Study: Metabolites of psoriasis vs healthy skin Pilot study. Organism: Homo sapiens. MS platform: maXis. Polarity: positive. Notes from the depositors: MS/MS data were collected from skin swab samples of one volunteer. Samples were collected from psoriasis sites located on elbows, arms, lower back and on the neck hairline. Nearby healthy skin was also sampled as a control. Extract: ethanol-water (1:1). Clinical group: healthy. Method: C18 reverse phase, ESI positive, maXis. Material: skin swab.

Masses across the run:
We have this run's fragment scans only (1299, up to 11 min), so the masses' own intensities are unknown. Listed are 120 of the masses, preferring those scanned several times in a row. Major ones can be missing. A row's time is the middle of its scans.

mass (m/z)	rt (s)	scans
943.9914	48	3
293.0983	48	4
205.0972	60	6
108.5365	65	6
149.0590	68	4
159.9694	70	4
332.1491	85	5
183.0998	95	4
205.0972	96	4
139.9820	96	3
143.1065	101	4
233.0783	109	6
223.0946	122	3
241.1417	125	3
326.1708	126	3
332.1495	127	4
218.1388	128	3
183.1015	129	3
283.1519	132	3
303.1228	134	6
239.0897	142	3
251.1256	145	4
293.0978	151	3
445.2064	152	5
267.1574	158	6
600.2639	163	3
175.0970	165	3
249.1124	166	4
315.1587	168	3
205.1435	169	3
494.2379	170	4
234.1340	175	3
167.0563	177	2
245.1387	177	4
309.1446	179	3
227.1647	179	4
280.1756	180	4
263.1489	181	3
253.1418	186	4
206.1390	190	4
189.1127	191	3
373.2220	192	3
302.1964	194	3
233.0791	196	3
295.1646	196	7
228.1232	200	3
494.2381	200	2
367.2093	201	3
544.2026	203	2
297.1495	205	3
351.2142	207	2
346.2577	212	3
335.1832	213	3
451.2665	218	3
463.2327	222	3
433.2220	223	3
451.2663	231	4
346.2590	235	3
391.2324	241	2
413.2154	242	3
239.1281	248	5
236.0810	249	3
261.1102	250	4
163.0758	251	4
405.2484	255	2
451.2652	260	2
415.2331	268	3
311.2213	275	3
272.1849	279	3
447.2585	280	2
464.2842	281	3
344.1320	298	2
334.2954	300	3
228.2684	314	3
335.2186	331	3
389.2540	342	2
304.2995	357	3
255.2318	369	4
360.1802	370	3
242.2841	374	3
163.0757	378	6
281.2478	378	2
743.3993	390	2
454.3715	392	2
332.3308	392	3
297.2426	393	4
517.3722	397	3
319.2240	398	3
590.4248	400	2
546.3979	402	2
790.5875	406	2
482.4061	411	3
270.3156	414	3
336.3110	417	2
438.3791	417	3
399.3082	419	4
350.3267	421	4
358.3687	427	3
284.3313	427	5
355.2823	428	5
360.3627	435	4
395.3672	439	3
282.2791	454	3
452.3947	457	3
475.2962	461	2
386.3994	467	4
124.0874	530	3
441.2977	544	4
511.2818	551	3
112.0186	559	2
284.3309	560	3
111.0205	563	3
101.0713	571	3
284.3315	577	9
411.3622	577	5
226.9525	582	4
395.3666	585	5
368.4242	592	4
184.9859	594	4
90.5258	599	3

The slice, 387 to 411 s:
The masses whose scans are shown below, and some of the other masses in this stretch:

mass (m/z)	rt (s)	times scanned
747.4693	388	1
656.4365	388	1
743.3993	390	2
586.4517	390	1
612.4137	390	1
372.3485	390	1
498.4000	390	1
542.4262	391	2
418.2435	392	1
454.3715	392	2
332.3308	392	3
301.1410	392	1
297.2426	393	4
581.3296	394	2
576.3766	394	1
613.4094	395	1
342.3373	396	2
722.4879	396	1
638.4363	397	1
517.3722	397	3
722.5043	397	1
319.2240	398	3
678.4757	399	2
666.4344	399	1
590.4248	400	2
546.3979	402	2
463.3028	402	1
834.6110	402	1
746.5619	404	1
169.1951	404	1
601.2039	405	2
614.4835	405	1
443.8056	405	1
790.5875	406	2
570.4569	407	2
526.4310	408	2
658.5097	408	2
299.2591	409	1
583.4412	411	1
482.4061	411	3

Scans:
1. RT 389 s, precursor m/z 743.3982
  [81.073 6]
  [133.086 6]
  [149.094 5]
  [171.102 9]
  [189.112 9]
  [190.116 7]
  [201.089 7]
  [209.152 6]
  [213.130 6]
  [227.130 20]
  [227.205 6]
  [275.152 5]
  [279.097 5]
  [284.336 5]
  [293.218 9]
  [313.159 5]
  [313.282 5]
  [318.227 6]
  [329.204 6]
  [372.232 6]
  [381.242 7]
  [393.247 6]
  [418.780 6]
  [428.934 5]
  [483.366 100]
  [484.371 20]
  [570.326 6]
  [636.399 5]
By mass alone: 171.102 C9H15O3+, 133.086 C6H13O3+. No confident formula. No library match.

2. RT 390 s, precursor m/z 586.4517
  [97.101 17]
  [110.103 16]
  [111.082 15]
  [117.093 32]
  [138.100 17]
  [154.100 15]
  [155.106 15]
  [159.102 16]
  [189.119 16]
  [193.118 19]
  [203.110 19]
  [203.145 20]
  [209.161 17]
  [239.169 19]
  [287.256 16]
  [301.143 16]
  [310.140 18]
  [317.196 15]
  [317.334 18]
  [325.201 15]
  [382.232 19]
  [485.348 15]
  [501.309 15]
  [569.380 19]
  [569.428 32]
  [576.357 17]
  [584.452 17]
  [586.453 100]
Ion formula probably C29H64NO10+. A better scan would help confirm this. Some main peaks are unassigned, so the spectrum may be mixed.

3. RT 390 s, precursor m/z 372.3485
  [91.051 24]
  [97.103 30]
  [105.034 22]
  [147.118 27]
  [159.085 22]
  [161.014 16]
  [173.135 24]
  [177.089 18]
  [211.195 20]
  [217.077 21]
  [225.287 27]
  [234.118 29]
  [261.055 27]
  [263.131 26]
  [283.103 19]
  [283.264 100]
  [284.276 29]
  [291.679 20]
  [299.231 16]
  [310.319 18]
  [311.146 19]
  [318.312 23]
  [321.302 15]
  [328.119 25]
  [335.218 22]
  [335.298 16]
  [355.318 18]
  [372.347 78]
Ion formula probably C22H46NO3+.

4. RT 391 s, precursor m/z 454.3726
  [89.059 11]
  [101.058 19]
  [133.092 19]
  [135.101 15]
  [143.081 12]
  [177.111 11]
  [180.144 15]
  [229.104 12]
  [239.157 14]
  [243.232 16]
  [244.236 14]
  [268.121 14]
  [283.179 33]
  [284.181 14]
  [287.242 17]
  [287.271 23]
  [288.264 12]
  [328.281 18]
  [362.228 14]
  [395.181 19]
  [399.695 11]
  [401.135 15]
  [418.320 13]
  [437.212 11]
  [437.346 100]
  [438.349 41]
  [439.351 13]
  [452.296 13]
Neutral losses: NH3 to 437.346. By mass alone: 135.101 C6H15O3+, 89.059 C4H9O2+. No confident formula. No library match.

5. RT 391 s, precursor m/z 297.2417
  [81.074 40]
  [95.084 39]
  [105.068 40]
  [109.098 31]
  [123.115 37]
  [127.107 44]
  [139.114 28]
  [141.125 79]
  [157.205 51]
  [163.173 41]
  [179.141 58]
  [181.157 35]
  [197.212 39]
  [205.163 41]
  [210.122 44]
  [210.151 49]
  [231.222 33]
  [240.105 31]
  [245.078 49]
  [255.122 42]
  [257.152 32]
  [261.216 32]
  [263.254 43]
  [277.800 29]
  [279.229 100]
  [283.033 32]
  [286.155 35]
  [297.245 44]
Ion formula C18H33O3+; adduct and structure open. A better scan would help confirm this. Some main peaks are unassigned, so the spectrum may be mixed.

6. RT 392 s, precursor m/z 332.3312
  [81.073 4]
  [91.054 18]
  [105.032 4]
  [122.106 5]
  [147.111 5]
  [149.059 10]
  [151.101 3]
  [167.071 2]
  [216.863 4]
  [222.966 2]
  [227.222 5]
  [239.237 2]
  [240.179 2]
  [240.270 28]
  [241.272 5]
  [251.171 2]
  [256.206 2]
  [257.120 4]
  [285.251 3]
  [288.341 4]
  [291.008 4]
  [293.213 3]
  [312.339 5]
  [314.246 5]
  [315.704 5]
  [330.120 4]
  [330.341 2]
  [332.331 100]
Ion formula C23H42N+; adduct and structure open.

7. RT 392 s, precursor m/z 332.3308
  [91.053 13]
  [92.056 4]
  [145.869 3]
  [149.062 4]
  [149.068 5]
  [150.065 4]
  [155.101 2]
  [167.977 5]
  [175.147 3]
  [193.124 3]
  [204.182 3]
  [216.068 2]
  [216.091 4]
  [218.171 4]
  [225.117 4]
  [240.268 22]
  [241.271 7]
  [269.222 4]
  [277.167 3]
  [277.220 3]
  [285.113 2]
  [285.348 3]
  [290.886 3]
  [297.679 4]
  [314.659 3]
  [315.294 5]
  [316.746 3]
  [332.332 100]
[M]+ of C23H42N; a weak lead is Benzyl-dimethyl-tetradecylammonium, CCCCCCCCCCCCCC[N+](C)(C)Cc1ccccc1 or something close to it.

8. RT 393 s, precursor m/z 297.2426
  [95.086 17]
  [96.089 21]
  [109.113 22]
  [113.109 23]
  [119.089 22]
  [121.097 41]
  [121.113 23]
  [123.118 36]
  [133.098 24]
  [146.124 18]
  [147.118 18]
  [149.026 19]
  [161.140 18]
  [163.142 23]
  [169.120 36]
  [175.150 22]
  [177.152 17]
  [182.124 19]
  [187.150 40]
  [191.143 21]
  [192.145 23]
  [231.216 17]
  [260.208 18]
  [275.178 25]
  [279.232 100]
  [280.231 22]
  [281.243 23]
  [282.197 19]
Ion formula C18H33O3+; adduct and structure open. Some main peaks are unassigned, so the spectrum may be mixed.

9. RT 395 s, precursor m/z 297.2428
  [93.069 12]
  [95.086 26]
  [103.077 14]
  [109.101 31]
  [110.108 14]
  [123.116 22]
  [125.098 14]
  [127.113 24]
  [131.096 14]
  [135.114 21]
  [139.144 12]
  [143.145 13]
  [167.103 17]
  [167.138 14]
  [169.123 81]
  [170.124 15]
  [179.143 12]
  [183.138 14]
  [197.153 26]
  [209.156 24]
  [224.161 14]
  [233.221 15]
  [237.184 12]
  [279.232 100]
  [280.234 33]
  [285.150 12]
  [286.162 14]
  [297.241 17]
Ion formula C18H33O3+; adduct and structure open.

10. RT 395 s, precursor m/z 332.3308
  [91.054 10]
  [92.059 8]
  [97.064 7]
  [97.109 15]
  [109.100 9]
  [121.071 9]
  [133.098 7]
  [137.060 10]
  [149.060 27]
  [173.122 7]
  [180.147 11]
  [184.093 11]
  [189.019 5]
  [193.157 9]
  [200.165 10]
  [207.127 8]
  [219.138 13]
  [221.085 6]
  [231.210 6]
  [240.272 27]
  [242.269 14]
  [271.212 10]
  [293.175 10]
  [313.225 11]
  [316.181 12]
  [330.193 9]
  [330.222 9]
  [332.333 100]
Ion formula probably C23H42N+.

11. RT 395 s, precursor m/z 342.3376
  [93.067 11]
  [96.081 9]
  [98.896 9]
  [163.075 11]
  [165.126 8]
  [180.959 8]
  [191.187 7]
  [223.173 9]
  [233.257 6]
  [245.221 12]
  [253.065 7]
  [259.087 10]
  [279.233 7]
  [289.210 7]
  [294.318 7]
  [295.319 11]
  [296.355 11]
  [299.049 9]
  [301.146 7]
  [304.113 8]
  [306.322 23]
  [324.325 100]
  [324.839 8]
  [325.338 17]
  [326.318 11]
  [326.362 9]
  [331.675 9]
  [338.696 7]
Ion formula probably C21H44NO2+. (p = 0.85).
Peak assignments:
  324.325 C21H42NO+ loss of H2O
  96.081 C6H10N+

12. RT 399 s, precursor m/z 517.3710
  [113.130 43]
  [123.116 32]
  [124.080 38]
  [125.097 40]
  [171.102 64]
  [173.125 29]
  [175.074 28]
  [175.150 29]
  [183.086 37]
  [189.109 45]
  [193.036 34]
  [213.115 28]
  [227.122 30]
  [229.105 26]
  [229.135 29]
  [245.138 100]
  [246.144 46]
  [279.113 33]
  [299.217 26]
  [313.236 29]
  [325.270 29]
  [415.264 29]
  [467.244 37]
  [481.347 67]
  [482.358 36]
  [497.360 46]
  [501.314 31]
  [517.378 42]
By mass alone: 171.102 C9H15O3+, 125.097 C8H13O+, 123.116 C9H15+. No confident formula. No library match.

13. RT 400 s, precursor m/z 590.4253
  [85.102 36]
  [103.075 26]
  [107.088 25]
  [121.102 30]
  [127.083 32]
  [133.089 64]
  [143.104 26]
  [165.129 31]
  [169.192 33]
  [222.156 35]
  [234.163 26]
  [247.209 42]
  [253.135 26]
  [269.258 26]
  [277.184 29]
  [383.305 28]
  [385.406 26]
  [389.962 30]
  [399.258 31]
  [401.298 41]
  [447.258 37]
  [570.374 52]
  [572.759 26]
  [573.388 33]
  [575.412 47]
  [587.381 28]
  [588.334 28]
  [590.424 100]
Ion formula probably C31H60NO9+. A better scan would help confirm this.

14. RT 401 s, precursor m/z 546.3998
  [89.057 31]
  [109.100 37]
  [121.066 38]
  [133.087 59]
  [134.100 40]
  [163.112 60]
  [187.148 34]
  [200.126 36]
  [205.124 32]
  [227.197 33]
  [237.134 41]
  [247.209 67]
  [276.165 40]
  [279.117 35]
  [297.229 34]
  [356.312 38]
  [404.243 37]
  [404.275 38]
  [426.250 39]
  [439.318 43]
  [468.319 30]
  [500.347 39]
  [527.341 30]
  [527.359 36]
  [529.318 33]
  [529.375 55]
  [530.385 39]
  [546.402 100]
Ion formula probably C29H56NO8+.

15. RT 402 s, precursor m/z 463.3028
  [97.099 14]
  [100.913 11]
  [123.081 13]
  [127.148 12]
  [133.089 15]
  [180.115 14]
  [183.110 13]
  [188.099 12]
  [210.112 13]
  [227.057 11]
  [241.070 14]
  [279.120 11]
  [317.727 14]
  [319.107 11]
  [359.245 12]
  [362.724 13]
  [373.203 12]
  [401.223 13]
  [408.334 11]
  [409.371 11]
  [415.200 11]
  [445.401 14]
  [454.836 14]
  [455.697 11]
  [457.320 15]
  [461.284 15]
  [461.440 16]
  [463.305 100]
Ion formula probably C25H44NaO6+. This ion alone may not settle the call.

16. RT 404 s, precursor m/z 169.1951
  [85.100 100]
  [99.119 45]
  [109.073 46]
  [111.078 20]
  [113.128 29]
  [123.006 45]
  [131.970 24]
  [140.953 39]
Ion formula probably C12H25+. A better scan would help confirm this. Some main peaks are unassigned, so the spectrum may be mixed.

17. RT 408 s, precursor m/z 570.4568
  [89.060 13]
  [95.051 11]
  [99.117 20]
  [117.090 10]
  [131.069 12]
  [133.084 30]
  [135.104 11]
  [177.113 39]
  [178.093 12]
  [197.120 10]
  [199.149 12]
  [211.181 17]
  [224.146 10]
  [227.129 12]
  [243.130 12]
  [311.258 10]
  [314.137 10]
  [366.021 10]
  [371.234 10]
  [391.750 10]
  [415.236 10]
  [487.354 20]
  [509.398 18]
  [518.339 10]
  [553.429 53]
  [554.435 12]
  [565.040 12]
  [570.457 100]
Neutral losses: NH3 to 553.429. By mass alone: 99.117 C7H15+, 89.060 C4H9O2+. Commonly read as 89.060 (polyethylene glycol unit), though other structures fit. No confident formula. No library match.

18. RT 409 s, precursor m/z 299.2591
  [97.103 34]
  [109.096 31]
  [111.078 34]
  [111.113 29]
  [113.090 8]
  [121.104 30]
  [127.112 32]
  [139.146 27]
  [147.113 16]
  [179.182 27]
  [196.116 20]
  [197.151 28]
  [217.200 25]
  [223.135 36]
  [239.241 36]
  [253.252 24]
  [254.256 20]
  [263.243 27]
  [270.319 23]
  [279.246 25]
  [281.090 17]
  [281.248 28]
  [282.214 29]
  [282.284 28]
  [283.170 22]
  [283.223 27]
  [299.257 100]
Ion formula probably C18H35O3+. Some main peaks are unassigned, so the spectrum may be mixed.

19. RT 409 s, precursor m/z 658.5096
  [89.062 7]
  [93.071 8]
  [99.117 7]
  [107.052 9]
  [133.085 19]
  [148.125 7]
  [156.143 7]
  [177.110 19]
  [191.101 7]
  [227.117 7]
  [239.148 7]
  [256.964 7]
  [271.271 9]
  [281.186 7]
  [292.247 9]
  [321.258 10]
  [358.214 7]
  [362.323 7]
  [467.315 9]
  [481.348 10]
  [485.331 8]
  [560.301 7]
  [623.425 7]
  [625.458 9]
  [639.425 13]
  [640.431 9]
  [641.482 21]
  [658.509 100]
Ion formula probably C33H72NO11+.

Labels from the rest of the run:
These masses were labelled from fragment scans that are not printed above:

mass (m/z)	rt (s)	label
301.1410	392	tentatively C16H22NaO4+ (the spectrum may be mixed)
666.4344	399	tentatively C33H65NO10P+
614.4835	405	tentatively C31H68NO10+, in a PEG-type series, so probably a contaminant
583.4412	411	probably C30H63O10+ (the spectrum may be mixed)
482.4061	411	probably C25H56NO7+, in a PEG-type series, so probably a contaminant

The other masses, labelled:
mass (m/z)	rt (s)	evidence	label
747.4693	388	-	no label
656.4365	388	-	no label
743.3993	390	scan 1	no label
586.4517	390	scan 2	tentatively C29H64NO10+ (the spectrum may be mixed)
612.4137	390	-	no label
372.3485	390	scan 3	tentatively C22H46NO3+
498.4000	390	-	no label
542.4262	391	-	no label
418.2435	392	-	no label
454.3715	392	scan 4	no label
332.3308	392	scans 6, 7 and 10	tentatively Benzyl-dimethyl-tetradecylammonium or an isomer, C23H42N [M]+, usually a lab contaminant
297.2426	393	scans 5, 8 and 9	probably C18H33O3+ (the spectrum may be mixed)
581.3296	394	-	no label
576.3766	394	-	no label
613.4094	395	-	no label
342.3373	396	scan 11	tentatively C21H44NO2+
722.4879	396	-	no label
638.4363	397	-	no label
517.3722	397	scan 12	no label
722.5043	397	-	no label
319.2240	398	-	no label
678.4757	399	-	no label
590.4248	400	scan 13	tentatively C31H60NO9+
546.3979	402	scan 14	tentatively C29H56NO8+
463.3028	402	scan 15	tentatively C25H44NaO6+
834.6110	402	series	probably an ethoxylated polymer, in a series 44.026 Da apart in neutral mass
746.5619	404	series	probably an ethoxylated polymer, in a series 44.026 Da apart in neutral mass
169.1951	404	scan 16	tentatively C12H25+ (the spectrum may be mixed)
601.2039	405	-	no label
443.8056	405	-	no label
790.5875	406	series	probably an ethoxylated polymer, in a series 44.026 Da apart in neutral mass
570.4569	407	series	probably an ethoxylated polymer, in a series 44.026 Da apart in neutral mass
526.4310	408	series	probably an ethoxylated polymer, in a series 44.026 Da apart in neutral mass
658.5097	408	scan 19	tentatively C33H72NO11+, in a PEG-type series, so probably a contaminant
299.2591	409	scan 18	tentatively C18H35O3+ (the spectrum may be mixed)